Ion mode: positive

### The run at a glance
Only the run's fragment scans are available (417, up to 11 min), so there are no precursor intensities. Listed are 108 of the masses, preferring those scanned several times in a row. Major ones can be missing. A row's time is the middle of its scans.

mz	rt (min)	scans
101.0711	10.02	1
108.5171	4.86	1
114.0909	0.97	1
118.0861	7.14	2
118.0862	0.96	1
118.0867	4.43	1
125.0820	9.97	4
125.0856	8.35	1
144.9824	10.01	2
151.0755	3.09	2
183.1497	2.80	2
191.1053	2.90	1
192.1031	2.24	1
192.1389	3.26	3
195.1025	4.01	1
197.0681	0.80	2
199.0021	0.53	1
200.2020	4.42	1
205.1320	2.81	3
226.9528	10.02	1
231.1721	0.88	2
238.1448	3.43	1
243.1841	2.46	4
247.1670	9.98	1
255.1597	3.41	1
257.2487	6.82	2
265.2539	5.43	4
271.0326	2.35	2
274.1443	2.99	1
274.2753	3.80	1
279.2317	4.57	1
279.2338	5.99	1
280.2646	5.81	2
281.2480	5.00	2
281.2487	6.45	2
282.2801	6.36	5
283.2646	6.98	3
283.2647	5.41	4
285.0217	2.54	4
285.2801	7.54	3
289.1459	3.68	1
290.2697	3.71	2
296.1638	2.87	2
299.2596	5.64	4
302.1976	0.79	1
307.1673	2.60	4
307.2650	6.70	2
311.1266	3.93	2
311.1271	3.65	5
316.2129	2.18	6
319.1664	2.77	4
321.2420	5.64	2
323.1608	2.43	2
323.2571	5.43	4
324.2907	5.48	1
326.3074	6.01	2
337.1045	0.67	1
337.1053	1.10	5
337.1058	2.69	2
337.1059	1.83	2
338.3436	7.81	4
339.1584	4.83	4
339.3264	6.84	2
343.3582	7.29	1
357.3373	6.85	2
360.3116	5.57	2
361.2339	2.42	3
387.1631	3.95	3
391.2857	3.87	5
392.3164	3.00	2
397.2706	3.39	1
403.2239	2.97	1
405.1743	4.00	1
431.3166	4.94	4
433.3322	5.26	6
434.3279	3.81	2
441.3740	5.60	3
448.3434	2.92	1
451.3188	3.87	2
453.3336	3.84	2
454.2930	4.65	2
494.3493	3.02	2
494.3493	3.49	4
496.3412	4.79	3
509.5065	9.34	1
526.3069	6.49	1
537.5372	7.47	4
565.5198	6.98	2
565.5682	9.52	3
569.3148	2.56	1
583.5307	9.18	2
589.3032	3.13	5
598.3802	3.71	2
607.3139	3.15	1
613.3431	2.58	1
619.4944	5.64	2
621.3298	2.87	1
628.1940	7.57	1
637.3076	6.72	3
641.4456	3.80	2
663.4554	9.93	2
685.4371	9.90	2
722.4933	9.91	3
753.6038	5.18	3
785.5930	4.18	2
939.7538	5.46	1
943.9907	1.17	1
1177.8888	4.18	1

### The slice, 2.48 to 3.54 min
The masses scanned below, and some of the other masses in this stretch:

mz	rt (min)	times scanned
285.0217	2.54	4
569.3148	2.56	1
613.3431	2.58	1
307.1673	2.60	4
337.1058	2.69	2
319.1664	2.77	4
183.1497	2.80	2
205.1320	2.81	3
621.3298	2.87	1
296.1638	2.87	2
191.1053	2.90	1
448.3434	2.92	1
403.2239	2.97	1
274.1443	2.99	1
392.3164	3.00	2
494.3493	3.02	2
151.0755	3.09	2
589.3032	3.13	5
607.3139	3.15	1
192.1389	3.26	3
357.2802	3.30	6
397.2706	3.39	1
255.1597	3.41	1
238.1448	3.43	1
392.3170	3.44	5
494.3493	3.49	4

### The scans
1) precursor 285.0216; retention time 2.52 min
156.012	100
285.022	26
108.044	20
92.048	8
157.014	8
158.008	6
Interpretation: Sulfachloropyridazine, Nc1ccc(S(=O)(=O)Nc2ccc(Cl)nn2)cc1; C10H9ClN4O2S, [M+H]+. No standard was run. Likely class: Benzene and substituted derivatives.
Peaks: 285.022 precursor; 156.012 C6H6NO2S+ (*S(=O)(=O)c1ccc(N)cc1); 108.044 C6H6NO+
Structure candidates for C10H9ClN4O2S [M+H]+, most likely first: Sulfachloropyridazine, Nc1ccc(S(=O)(=O)Nc2ccc(Cl)nn2)cc1, p=0.90; Sulfaclozine, Nc1ccc(S(=O)(=O)Nc2cncc(Cl)n2)cc1, p=0.04; something else, p=0.06

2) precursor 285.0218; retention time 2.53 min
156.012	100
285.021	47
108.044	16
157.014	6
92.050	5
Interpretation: Sulfachloropyridazine, Nc1ccc(S(=O)(=O)Nc2ccc(Cl)nn2)cc1; C10H9ClN4O2S, [M+H]+. No standard was run. Likely class: Benzene and substituted derivatives.
Peaks: 285.021 precursor; 156.012 C6H6NO2S+ (*S(=O)(=O)c1ccc(N)cc1); 108.044 C6H6NO+; 92.050 C6H6N+ (*c1ccc(N)cc1)
Structure candidates for C10H9ClN4O2S [M+H]+, most likely first: Sulfachloropyridazine, Nc1ccc(S(=O)(=O)Nc2ccc(Cl)nn2)cc1, p=0.91; Sulfaclozine, Nc1ccc(S(=O)(=O)Nc2cncc(Cl)n2)cc1, p=0.04; something else, p=0.05

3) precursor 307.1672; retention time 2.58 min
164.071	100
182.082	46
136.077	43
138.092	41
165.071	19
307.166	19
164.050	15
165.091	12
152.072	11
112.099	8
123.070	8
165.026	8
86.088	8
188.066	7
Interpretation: The ion is C16H23N2O4+.
Peaks: 307.166 precursor; 182.082 C9H12NO3+; 165.091 C10H13O2+; 165.071 C13H9+; 164.071 C9H10NO2+; 152.072 C8H10NO2+; 138.092 C8H12NO+; 136.077 C8H10NO+

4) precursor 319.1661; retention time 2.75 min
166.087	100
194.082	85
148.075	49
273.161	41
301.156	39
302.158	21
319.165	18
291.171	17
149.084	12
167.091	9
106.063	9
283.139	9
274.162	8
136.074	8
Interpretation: C17H23N2O4+; most likely C17H22N2O4 as [M+H]+. No structure assigned.
Peaks: 319.165 precursor; 301.156 C17H21N2O3+ (loss of H2O); 291.171 C16H23N2O3+ (loss of CO); 273.161 C16H21N2O2+ (loss of CH2O2); 194.082 C10H12NO3+; 166.087 C9H12NO2+; 149.084 C9H11NO+•; 148.075 C9H10NO+

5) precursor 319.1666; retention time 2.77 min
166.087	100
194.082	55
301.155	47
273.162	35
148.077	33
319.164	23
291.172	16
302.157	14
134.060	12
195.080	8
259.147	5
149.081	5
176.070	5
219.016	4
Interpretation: C17H23N2O4+; most likely C17H22N2O4 as [M+H]+. No structure assigned.
Peaks: 319.164 precursor; 301.155 C17H21N2O3+ (loss of H2O); 291.172 C16H23N2O3+ (loss of CO); 273.162 C16H21N2O2+ (loss of CH2O2); 195.080 C14H11O+; 194.082 C10H12NO3+; 176.070 C10H10NO2+; 166.087 C9H12NO2+; 134.060 C8H8NO+

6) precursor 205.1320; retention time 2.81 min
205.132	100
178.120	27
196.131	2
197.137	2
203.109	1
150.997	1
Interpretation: The ion is C10H18N2NaO+.
Peaks: 205.132 precursor; 178.120 C9H17NNaO+ (loss of HCN)

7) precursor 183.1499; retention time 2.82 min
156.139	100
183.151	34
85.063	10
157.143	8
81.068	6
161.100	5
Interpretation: C10H19N2O+; most likely C10H18N2O as [M+H]+. No structure assigned. A better scan would help confirm this.
Peaks: 183.151 precursor; 156.139 C9H18NO+ (loss of HCN)

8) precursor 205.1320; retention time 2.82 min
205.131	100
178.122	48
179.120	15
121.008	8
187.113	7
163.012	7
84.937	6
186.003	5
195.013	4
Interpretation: Appears at about the same time as scan 7, and the two masses fit one molecule, C10H18N2O, as [M+H]+ there and [M+Na]+ here. The ion is then C10H18N2NaO+.

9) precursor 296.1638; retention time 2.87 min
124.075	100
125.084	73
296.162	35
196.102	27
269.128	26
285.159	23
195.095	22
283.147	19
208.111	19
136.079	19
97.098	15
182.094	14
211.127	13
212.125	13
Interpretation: Candidate ion formulas, none certain: C11H26N3O4S+, score 0.09.

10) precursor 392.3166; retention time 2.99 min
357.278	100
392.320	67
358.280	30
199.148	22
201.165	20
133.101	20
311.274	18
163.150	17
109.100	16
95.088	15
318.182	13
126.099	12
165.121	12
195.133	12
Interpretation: The ion is C24H42NO3+.
Peaks: 392.320 precursor; 357.278 C24H37O2+ (loss of H2O + NH3); 311.274 C23H35+; 201.165 C15H21+; 199.148 C15H19+; 133.101 C10H13+

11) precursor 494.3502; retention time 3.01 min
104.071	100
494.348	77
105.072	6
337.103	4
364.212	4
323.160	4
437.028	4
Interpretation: Best ion formula, uncertain: C28H48NO6+. A better scan would help confirm this.
Peaks: 494.348 precursor; 364.212 C20H30NO5+; 104.071 C4H10NO2+
Structure candidates for C28H47NO6 [M+H]+, most likely first: CCOC(=O)CNC(=O)CCC(C)C1CCC2C3C(O)CC4CC(O)CCC4(C)C3CC(O)C12C, p=0.11; something else, p=0.89

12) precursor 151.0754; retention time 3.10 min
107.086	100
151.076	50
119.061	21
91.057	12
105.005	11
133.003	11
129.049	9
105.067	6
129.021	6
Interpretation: Tentatively Hydrocinnamic acid, O=C(O)CCc1ccccc1 (C9H10O2, [M+H]+).
Peaks: 151.076 precursor; 107.086 C8H11+ (loss of CO2)
Structure candidates for C9H10O2 [M+H]+, most likely first: Hydrocinnamic acid, O=C(O)CCc1ccccc1, p=0.55; something else, p=0.45

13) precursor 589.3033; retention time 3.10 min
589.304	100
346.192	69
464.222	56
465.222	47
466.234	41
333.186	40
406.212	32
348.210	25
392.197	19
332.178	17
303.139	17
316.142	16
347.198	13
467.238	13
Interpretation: C33H41N4O6+; most likely C33H40N4O6 as [M+H]+. No structure assigned. Likely class: Tetrapyrroles and derivatives.
Peaks: 589.304 precursor; 466.234 C26H32N3O5+; 406.212 C24H28N3O3+; 392.197 C23H26N3O3+; 348.210 C24H28O2+•; 346.192 C22H24N3O+; 333.186 C23H25O2+; 316.142 C17H20N2O4+•; 303.139 C21H19O2+
Structure candidates for C33H40N4O6 [M+H]+, most likely first: CC=C1C(=CC2=NC(=Cc3[nH]c(CC4NC(=O)C(CC)=C4C)c(C)c3CCC(=O)O)C(CCC(=O)O)=C2C)NC(=O)C1C (in silico), p=0.10; something else, p=0.90

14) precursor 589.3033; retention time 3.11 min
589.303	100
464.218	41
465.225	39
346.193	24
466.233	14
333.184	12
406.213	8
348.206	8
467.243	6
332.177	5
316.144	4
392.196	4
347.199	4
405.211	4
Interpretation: C33H41N4O6+; most likely C33H40N4O6 as [M+H]+. No structure assigned. Likely class: Tetrapyrroles and derivatives.
Peaks: 589.303 precursor; 466.233 C26H32N3O5+; 465.225 C28H33O6+; 464.218 C26H30N3O5+; 406.213 C24H28N3O3+; 392.196 C23H26N3O3+; 348.206 C22H26N3O+; 346.193 C22H24N3O+; 333.184 C23H25O2+; 332.177 C21H22N3O+; 316.144 C20H18N3O+
Structure candidates for C33H40N4O6 [M+H]+, most likely first: CC=C1C(=CC2=NC(=Cc3[nH]c(CC4NC(=O)C(CC)=C4C)c(C)c3CCC(=O)O)C(CCC(=O)O)=C2C)NC(=O)C1C (in silico), p=0.13; something else, p=0.87

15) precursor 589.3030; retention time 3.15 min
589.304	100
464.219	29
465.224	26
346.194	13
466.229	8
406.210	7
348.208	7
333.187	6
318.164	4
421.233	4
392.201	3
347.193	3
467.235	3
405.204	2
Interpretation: C33H41N4O6+; most likely C33H40N4O6 as [M+H]+. No structure assigned.
Peaks: 589.304 precursor; 467.235 C30H31N2O3+; 465.224 C26H31N3O5+•; 464.219 C26H30N3O5+; 421.233 C22H33N2O6+; 406.210 C21H30N2O6+•; 405.204 C21H29N2O6+; 392.201 C28H26NO+; 348.208 C22H26N3O+; 347.193 C14H27N4O6+; 333.187 C23H25O2+; 318.164 C22H22O2+•
Structure candidates for C33H40N4O6 [M+H]+, most likely first: CC=C1C(=CC2=NC(=Cc3[nH]c(CC4NC(=O)C(CC)=C4C)c(C)c3CCC(=O)O)C(CCC(=O)O)=C2C)NC(=O)C1C (in silico), p=0.13; something else, p=0.87

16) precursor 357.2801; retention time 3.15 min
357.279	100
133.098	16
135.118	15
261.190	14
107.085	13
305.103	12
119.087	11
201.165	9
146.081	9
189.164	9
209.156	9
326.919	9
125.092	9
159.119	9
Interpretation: Best ion formula, uncertain: C24H37O2+.

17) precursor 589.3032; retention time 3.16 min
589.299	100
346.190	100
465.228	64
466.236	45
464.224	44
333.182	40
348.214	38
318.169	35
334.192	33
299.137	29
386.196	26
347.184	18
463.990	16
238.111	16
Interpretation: Best ion formula, uncertain: C33H41N4O6+. A better scan would help confirm this.
Peaks: 589.299 precursor; 465.228 C28H33O6+; 464.224 C31H30NO3+; 386.196 C22H28NO5+; 348.214 C15H30N3O6+; 346.190 C22H24N3O+; 334.192 C21H24N3O+; 333.182 C18H25N2O4+; 238.111 C15H14N2O+•
Structure candidates for C33H40N4O6 [M+H]+, most likely first: C=CC1=C(C)C(CC2=NC(=Cc3[nH]c(CC4NC(=O)C(C)=C4CC)c(C)c3CCC(=O)O)C(CCC(=O)O)=C2C)NC1=O, p=0.22; CCC1=C(C)C(C=c2[nH]c(=Cc3[nH]c(CC4NC(=O)C(C)=C4CC)c(C)c3CCC(=O)O)c(CCC(=O)O)c2C)=NC1=O, p=0.04; CCC1=C(C)C(=O)N=C1C=c1[nH]c(=Cc2[nH]c(CC3NC(=O)C(CC)=C3C)c(C)c2CCC(=O)O)c(CCC(=O)O)c1C, p=0.03; something else, p=0.71

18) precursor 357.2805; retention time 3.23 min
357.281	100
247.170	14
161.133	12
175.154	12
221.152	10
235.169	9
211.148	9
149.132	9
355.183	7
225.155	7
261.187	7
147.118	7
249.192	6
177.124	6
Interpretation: Best ion formula, uncertain: C24H37O2+.

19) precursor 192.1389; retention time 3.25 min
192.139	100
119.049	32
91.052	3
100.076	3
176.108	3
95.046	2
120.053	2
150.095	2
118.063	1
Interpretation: The ion is C12H18NO+.
Peaks: 192.139 precursor; 176.108 C11H14NO+ (loss of CH4); 119.049 C8H7O+ (loss of C4H11N); 100.076 C5H10NO+ (loss of C7H8)

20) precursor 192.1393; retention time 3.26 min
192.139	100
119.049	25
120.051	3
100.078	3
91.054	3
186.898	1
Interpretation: The ion is C12H18NO+. Likely class: Benzene and substituted derivatives. A better scan would help confirm this.
Peaks: 192.139 precursor; 119.049 C8H7O+ (loss of C4H11N); 91.054 C7H7+

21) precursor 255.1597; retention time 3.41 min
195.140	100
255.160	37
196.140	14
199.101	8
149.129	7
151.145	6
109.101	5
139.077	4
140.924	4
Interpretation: Best ion formula, uncertain: C14H23O4+. A better scan would help confirm this.

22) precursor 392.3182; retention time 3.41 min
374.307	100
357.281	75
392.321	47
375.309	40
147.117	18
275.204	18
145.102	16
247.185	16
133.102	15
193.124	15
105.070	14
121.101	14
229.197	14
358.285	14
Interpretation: C24H42NO3+; most likely C24H41NO3 as [M+H]+. No structure assigned. Likely class: Steroids and steroid derivatives. A better scan would help confirm this.
Peaks: 392.321 precursor; 374.307 C24H40NO2+ (loss of H2O); 357.281 C24H37O2+ (loss of H2O + NH3); 147.117 C11H15+; 145.102 C11H13+; 133.102 C10H13+; 121.101 C9H13+; 105.070 C8H9+

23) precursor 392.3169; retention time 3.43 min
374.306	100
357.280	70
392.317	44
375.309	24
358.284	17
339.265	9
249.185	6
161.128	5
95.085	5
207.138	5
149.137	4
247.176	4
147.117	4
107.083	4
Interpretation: C24H42NO3+; most likely C24H41NO3 as [M+H]+. No structure assigned. Likely class: Steroids and steroid derivatives.
Peaks: 392.317 precursor; 374.306 C24H40NO2+ (loss of H2O); 357.280 C24H37O2+ (loss of H2O + NH3); 249.185 C16H25O2+; 207.138 C13H19O2+; 147.117 C11H15+; 95.085 C7H11+
Structure candidates for C24H41NO3 [M+H]+, most likely first: CC(CCC(=O)O)C1CCC2C3CCC4CC(N)CCC4(C)C3CC(O)C12C, p=0.06; CC(CCC(=O)O)C1CCC2C3C(O)CC4CC(N)CCC4(C)C3CCC12C, p=0.05; something else, p=0.89

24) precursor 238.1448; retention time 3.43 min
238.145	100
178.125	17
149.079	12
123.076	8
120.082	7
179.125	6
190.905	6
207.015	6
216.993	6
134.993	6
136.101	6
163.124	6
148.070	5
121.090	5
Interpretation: The ion is C13H20NO3+. A better scan would help confirm this.

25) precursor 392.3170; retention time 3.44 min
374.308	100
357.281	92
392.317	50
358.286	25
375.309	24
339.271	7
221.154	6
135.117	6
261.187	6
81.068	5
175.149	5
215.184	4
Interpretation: C24H42NO3+; most likely C24H41NO3 as [M+H]+. No structure assigned. Likely class: Steroids and steroid derivatives.
Peaks: 392.317 precursor; 374.308 C24H40NO2+ (loss of H2O); 357.281 C24H37O2+ (loss of H2O + NH3); 339.271 C24H35O+ (loss of 2 H2O + NH3); 261.187 C17H25O2+; 221.154 C14H21O2+; 175.149 C13H19+; 135.117 C10H15+
Structure candidates for C24H41NO3 [M+H]+, most likely first: CC(CCC(=O)O)C1CCC2C3CCC4CC(N)CCC4(C)C3CC(O)C12C, p=0.06; CC(CCC(=O)O)C1CCC2C3C(O)CC4CC(N)CCC4(C)C3CCC12C, p=0.05; something else, p=0.89

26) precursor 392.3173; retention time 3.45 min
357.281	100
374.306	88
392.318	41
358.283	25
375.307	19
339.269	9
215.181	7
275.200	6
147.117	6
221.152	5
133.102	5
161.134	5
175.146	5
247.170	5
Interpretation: C24H42NO3+; most likely C24H41NO3 as [M+H]+. No structure assigned.
Peaks: 392.318 precursor; 374.306 C24H40NO2+ (loss of H2O); 357.281 C24H37O2+ (loss of H2O + NH3); 339.269 C24H35O+ (loss of 2 H2O + NH3); 275.200 C18H27O2+; 247.170 C16H23O2+; 215.181 C16H23+; 161.134 C12H17+; 147.117 C11H15+; 133.102 C10H13+
Structure candidates for C24H41NO3 [M+H]+, most likely first: CC(CCC(=O)O)C1CCC2C3CCC4CC(N)CCC4(C)C3CC(O)C12C, p=0.06; CC(CCC(=O)O)C1CCC2C3C(O)CC4CC(N)CCC4(C)C3CCC12C, p=0.05; something else, p=0.89

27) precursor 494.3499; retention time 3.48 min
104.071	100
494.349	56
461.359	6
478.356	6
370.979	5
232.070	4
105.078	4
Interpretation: C28H48NO6+; most likely C28H47NO6 as [M+H]+. No structure assigned. Likely class: Steroids and steroid derivatives. A better scan would help confirm this.
Peaks: 494.349 precursor; 104.071 C4H10NO2+

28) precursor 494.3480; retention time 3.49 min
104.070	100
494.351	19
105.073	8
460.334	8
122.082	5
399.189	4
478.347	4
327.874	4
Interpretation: C28H48NO6+; most likely C28H47NO6 as [M+H]+. No structure assigned. Likely class: Steroids and steroid derivatives.
Peaks: 494.351 precursor; 122.082 C4H12NO3+; 104.070 C4H10NO2+

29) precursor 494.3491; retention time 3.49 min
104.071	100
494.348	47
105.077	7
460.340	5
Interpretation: Best ion formula, uncertain: C28H48NO6+. Likely class: Steroids and steroid derivatives.
Peaks: 494.348 precursor; 104.071 C4H10NO2+

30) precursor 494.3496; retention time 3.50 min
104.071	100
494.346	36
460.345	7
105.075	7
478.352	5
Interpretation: Best ion formula, uncertain: C28H48NO6+. A better scan would help confirm this.
Peaks: 494.346 precursor; 104.071 C4H10NO2+

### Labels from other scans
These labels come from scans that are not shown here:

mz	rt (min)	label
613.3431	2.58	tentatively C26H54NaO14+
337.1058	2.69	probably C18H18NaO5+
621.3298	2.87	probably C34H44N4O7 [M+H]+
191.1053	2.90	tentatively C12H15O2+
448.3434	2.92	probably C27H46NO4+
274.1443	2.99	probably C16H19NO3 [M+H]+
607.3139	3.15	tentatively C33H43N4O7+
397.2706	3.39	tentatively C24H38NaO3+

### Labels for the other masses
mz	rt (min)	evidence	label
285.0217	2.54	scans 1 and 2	Sulfachloropyridazine, C10H9ClN4O2S [M+H]+, often an added standard
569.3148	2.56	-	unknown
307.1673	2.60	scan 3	C16H23N2O4+
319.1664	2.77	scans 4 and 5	probably C17H22N2O4 [M+H]+
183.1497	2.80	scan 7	probably C10H18N2O [M+H]+
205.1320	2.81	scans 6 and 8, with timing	probably [M+Na]+ of the molecule that gives 183.1497 (C10H18N2O)
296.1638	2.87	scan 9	unknown
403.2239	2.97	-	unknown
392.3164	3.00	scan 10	C24H42NO3+
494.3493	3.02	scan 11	tentatively C28H48NO6+
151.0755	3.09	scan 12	tentatively Hydrocinnamic acid, C9H10O2 [M+H]+
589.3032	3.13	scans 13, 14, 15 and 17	probably C33H40N4O6 [M+H]+
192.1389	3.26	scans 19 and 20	C12H18NO+
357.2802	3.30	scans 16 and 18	tentatively C24H37O2+
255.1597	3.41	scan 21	tentatively C14H23O4+
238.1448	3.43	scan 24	probably C13H20NO3+
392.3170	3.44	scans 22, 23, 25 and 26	probably C24H41NO3 [M+H]+
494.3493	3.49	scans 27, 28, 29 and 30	probably C28H47NO6 [M+H]+

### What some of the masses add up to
- At 2.80 min, 2 masses probably come from one molecule, C10H18N2O: 183.1497 [M+H]+ and 205.1320 [M+Na]+.